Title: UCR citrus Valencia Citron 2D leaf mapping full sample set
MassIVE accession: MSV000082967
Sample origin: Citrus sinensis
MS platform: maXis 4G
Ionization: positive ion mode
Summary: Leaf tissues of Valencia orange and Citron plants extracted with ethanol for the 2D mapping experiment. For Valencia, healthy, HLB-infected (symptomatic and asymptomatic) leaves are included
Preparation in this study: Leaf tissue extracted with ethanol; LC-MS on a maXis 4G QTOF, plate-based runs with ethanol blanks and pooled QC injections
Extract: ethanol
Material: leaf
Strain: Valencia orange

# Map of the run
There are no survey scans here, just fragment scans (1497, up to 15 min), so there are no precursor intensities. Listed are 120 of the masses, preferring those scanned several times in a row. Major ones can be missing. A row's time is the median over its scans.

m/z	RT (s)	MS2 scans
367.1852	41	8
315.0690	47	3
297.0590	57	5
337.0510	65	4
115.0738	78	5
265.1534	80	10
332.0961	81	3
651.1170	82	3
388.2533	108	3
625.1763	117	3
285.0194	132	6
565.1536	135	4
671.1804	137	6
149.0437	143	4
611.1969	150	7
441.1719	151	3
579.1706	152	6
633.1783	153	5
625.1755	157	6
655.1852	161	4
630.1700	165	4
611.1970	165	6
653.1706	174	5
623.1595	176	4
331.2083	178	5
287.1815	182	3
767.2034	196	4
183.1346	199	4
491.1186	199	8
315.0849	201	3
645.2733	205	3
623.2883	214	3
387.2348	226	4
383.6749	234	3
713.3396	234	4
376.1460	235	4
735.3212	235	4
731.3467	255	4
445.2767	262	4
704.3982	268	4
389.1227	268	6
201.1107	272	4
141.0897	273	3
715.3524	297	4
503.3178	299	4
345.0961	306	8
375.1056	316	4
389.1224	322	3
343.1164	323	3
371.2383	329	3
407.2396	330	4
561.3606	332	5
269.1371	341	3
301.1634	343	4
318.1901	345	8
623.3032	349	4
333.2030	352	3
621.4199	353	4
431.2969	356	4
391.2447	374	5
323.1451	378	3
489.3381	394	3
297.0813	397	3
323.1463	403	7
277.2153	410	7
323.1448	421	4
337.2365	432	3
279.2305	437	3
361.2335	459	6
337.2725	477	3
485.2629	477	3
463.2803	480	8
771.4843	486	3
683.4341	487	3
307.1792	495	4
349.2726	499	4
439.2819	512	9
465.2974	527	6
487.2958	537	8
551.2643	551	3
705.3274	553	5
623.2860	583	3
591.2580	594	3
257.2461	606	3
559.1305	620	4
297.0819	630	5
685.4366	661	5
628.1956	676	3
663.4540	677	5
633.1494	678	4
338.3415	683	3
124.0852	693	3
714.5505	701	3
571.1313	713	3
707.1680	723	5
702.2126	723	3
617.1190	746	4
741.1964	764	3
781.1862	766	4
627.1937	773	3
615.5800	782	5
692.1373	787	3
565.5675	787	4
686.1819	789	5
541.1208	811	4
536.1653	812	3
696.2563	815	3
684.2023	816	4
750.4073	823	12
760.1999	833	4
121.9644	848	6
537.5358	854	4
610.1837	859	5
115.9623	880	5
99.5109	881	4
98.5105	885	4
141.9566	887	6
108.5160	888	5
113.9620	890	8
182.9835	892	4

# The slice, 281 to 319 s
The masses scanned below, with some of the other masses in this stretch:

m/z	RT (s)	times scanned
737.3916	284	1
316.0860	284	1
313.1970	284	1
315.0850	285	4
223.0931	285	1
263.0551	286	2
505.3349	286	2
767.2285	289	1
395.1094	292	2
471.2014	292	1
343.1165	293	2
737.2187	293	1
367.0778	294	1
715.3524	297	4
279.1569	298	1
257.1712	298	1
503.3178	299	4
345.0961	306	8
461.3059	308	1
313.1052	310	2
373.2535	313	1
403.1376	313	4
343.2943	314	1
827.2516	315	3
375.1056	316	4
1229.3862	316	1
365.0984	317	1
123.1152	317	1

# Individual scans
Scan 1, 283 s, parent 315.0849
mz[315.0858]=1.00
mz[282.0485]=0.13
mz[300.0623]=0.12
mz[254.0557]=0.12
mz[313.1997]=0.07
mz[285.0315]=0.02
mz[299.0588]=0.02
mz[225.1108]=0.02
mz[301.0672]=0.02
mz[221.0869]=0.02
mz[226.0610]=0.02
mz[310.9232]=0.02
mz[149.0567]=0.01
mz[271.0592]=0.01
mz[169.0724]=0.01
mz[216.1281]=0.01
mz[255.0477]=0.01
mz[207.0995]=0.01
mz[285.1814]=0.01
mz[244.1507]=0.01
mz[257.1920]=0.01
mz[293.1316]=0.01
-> Likely formula C17H14O6 ([M+H]+, ion C17H15O6+).

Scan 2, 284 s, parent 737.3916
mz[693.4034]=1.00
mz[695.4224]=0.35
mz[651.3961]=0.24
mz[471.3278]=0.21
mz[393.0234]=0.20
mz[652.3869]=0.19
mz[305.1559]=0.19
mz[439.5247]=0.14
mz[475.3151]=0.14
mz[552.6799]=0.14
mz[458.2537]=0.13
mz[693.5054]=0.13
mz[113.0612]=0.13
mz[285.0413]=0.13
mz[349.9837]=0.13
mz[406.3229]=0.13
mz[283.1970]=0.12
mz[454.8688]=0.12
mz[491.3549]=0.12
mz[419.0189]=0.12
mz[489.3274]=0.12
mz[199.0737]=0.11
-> Best ion formula, uncertain: C43H53N4O7+.

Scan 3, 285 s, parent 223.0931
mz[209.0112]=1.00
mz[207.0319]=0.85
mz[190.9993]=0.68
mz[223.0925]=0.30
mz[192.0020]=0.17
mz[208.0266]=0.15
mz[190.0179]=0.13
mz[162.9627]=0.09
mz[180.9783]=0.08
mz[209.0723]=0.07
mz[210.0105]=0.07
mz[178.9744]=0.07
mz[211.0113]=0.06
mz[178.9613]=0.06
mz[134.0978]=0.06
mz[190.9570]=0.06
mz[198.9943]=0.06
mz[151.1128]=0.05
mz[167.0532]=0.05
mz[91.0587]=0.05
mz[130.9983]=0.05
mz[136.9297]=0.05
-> Likely siloxane background ion.

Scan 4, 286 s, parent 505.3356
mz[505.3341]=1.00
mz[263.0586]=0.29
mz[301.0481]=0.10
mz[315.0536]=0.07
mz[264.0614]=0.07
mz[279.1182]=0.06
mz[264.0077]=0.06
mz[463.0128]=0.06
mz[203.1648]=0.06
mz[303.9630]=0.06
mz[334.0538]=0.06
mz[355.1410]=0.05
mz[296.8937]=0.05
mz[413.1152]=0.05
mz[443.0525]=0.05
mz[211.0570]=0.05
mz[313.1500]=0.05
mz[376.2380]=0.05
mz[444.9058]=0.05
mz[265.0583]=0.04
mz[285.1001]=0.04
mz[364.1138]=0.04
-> Best ion formula, uncertain: C24H50NaO9+. This ion alone may not settle the call.

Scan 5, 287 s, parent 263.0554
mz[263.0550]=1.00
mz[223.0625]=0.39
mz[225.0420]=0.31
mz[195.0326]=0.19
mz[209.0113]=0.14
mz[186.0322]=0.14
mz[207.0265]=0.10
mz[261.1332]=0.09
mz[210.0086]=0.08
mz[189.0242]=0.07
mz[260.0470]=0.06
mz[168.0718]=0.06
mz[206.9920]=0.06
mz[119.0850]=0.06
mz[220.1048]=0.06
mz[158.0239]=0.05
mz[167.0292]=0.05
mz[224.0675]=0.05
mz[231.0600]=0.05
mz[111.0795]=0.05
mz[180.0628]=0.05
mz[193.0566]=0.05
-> Likely siloxane background ion. A better scan would help confirm this.

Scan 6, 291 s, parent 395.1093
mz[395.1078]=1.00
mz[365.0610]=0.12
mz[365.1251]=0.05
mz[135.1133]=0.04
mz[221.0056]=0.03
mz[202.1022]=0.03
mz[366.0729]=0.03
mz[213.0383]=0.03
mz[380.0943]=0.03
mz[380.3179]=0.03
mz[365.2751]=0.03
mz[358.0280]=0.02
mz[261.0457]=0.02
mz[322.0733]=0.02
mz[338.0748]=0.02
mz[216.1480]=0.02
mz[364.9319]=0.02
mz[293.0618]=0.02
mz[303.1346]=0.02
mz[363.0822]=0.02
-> Likely formula C20H20O7 ([M+Na]+, ion C20H20NaO7+).

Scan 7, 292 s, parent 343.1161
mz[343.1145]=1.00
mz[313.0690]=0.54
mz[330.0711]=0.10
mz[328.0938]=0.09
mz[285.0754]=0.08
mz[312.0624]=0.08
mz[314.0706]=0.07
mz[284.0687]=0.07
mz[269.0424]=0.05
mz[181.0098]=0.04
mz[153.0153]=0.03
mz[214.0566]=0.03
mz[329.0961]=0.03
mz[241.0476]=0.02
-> [M+H]+ of C19H18O6; probably 6-Demethoxytangeretin, COc1ccc(-c2cc(=O)c3c(OC)cc(OC)c(OC)c3o2)cc1 or a near isomer.
Candidates for C19H18O6 [M+H]+, with the chance of each: 6-Demethoxytangeretin, COc1ccc(-c2cc(=O)c3c(OC)cc(OC)c(OC)c3o2)cc1, p=23%; Scutellarein tetramethyl ether, COc1ccc(-c2cc(=O)c3c(OC)c(OC)c(OC)cc3o2)cc1, p=11%; COc1ccc(-c2coc3c(OC)c(OC)cc(OC)c3c2=O)cc1, p=4%; none of these, p=62%

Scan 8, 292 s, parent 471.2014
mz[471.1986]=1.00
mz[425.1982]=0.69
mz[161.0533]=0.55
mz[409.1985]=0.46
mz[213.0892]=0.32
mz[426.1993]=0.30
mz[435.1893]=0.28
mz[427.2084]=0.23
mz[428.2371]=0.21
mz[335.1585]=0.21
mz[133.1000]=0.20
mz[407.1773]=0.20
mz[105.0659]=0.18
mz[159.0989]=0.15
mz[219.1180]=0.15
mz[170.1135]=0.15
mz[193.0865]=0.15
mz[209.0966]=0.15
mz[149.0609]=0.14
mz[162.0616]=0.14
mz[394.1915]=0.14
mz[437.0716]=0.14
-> Ion formula C26H31O8+; adduct and structure open. A better scan would help confirm this.

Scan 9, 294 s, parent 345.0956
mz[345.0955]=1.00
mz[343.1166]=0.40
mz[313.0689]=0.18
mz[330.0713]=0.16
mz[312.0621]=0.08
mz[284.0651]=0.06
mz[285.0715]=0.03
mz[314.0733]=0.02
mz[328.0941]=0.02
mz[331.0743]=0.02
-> Ion formula C18H17O7+; adduct and structure open. Class: Flavonoids.

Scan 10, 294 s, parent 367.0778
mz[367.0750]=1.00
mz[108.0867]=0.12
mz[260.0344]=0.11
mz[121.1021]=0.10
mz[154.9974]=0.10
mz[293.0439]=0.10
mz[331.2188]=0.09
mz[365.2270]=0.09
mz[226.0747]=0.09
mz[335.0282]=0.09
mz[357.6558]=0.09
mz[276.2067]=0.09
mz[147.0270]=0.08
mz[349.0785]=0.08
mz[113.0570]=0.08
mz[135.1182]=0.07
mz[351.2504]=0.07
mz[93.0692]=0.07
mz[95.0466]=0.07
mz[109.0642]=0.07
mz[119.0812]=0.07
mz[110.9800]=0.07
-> Best ion formula, uncertain: C18H16NaO7+. A better scan would help confirm this.

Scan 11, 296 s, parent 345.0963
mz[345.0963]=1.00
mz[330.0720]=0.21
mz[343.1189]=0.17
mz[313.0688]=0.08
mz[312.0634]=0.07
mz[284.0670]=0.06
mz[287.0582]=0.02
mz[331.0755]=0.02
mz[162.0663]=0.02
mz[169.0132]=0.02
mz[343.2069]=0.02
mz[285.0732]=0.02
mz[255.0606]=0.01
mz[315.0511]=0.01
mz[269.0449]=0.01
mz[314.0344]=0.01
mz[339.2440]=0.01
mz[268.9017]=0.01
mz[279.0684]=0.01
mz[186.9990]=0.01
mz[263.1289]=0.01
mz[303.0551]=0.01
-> Tentatively Eupatorin, COc1ccc(-c2cc(=O)c3c(O)c(OC)c(OC)cc3o2)cc1O (C18H16O7, [M+H]+). Class: Flavonoids.
Candidates for C18H16O7 [M+H]+, with the chance of each: Eupatorin, COc1ccc(-c2cc(=O)c3c(O)c(OC)c(OC)cc3o2)cc1O, p=57%; Cirsilineol, COc1cc(-c2cc(=O)c3c(O)c(OC)c(OC)cc3o2)ccc1O, p=9%; none of these, p=34%

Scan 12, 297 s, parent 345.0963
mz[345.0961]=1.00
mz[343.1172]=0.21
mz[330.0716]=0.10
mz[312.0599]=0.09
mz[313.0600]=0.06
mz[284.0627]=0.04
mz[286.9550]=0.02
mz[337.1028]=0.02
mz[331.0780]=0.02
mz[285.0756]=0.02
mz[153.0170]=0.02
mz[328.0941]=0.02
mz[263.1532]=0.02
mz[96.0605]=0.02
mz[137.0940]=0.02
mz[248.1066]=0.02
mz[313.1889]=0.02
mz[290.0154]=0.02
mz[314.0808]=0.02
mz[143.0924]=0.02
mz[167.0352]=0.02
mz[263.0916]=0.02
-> Likely formula C18H16O7 ([M+H]+, ion C18H17O7+).

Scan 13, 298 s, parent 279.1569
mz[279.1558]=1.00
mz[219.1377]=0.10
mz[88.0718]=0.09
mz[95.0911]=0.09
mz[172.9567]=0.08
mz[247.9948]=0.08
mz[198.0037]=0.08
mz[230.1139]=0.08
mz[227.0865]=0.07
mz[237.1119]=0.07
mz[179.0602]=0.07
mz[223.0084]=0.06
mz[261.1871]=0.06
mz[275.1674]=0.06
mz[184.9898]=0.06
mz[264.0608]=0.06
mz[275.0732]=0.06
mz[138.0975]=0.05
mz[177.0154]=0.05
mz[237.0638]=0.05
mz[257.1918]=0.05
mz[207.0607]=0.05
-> Best ion formula, uncertain: C14H24NaO4+. This ion alone may not settle the call.

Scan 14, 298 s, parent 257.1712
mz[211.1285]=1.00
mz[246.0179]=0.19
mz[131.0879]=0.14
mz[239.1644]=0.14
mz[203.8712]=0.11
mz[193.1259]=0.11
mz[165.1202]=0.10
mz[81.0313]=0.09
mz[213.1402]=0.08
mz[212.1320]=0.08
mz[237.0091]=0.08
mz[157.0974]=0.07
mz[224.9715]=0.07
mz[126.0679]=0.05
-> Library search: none. No formula scored well. Mass differences fit C2H6O to 211.1285.

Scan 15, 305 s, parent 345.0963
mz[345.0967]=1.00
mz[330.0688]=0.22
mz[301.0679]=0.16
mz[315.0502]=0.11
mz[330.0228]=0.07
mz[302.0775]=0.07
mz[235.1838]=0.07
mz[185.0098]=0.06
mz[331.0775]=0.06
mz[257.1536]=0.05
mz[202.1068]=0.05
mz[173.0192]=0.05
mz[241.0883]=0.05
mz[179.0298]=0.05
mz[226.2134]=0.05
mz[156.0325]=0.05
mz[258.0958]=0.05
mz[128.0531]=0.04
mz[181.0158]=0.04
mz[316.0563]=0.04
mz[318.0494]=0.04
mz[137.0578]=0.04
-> Ion formula C18H17O7+; adduct and structure open. A better scan would help confirm this.

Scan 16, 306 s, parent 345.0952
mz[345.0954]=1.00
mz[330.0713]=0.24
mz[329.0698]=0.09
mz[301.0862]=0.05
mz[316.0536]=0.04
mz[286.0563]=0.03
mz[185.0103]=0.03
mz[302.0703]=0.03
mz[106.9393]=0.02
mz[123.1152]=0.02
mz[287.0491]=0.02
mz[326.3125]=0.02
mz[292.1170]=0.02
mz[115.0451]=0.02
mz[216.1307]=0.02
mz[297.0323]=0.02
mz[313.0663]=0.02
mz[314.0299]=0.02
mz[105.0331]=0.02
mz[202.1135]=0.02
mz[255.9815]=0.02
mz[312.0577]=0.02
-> Likely formula C18H16O7 ([M+H]+, ion C18H17O7+).

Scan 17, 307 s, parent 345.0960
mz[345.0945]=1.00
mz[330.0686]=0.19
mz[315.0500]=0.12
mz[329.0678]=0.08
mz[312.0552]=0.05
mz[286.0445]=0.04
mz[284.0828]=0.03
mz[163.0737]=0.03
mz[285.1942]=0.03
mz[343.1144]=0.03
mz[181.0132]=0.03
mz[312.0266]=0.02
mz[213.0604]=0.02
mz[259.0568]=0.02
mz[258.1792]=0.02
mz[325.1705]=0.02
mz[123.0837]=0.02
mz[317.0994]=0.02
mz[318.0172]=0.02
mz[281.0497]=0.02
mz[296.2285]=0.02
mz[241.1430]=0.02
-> Likely formula C18H16O7 ([M+H]+, ion C18H17O7+).

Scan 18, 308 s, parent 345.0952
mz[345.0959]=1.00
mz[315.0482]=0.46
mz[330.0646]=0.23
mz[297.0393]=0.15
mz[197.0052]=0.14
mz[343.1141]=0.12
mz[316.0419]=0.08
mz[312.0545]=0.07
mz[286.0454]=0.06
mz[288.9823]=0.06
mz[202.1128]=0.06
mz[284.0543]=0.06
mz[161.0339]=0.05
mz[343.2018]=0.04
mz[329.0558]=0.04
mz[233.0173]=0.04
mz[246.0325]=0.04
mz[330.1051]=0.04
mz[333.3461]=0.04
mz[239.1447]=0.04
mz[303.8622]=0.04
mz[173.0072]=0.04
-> Likely formula C18H16O7 ([M+H]+, ion C18H17O7+).

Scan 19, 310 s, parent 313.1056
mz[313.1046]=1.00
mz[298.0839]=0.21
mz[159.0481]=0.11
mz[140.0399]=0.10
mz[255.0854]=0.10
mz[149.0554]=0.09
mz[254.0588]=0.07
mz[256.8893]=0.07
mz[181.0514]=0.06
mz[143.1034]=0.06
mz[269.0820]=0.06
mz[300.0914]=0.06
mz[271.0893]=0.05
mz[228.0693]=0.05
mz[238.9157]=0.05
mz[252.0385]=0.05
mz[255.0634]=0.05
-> Ion formula C18H17O5+; adduct and structure open. A better scan would help confirm this.

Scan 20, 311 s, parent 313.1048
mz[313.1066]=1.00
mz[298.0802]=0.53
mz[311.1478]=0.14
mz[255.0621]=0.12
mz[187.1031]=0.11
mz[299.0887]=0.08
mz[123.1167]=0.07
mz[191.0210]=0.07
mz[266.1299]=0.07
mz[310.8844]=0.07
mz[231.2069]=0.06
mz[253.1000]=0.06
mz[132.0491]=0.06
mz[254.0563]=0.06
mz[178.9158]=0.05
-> Best ion formula, uncertain: C16H18NaO5+.

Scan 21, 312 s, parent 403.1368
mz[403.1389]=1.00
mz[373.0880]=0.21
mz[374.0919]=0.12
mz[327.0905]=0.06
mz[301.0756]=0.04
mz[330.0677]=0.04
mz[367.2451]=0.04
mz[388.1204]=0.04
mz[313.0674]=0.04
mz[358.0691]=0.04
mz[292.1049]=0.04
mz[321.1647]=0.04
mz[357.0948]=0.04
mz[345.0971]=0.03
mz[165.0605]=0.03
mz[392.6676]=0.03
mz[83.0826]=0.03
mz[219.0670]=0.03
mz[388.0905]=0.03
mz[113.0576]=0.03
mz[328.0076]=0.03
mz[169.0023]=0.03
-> Likely formula C21H22O8 ([M+H]+, ion C21H23O8+).

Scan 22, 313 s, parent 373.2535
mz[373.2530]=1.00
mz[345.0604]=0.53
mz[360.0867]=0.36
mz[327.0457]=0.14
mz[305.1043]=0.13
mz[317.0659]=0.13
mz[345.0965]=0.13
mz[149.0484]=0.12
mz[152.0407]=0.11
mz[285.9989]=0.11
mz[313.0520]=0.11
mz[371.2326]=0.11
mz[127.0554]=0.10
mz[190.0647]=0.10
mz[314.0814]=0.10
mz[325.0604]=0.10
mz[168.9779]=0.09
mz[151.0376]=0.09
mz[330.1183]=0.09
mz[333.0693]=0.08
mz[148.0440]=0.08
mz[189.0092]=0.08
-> Best ion formula, uncertain: C18H38NaO6+. This ion alone may not settle the call. Much of the strong signal is not assigned to this ion.

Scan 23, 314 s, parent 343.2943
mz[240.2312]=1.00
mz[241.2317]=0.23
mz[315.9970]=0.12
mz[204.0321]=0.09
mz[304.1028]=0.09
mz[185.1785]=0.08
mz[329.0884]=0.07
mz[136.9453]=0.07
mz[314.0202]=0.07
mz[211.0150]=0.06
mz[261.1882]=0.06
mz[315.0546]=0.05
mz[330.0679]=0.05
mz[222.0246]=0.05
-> Best ion formula, uncertain: C19H39N2O3+.

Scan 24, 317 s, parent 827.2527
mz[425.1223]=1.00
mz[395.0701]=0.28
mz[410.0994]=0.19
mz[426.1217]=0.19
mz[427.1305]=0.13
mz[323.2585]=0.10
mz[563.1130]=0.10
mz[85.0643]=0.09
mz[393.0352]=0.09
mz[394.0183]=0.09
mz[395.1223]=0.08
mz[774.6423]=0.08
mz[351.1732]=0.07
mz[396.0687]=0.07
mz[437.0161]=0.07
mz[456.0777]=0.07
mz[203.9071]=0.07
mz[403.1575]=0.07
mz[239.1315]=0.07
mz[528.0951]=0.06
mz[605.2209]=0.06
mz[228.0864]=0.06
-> Comes out with scan 21, and the two masses fit one molecule, C21H22O8, as [M+H]+ there and [2M+Na]+ here. [2M+Na]+ of C21H22O8; a weak lead is Nobiletin, COc1ccc(-c2cc(=O)c3c(OC)c(OC)c(OC)c(OC)c3o2)cc1OC or something close to it. This ion alone may not settle the call.

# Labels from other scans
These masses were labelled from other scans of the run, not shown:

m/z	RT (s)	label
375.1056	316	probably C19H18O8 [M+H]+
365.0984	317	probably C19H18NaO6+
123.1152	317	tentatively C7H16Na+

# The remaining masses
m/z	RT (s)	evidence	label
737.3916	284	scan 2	tentatively C43H53N4O7+
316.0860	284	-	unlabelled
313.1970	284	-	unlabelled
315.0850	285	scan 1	probably C17H14O6 [M+H]+
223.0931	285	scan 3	probably a siloxane background ion
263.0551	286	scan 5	probably a siloxane background ion
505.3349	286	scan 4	tentatively C24H50NaO9+
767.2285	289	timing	probably [2M+Na]+ of the molecule that gives 395.1094 (C20H20O7)
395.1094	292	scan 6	probably C20H20O7 [M+Na]+
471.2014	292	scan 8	probably C26H31O8+
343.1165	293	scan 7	likely 6-Demethoxytangeretin or an isomer, C19H18O6 [M+H]+
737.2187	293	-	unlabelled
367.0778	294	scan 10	tentatively C18H16NaO7+
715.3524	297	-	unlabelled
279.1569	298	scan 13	tentatively C14H24NaO4+
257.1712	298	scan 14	unlabelled
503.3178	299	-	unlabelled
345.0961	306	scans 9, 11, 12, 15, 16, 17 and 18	tentatively Eupatorin, C18H16O7 [M+H]+
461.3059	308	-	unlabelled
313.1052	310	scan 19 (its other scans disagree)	probably C18H17O5+
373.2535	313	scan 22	tentatively C18H38NaO6+ (the spectrum may be mixed)
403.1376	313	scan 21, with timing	probably [M+H]+ of the molecule that gives 827.2516 (tentatively Nobiletin or an isomer)
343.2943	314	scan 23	tentatively C19H39N2O3+
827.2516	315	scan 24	tentatively Nobiletin or an isomer, C21H22O8 [2M+Na]+
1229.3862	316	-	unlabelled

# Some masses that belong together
- At 292 s, 2 masses probably come from one molecule, C20H20O7: 395.1094 [M+Na]+ and 767.2285 [2M+Na]+.
- At 315 s, 2 masses probably come from one molecule, tentatively Nobiletin or an isomer (C21H22O8): 827.2516 [2M+Na]+ and 403.1376 [M+H]+.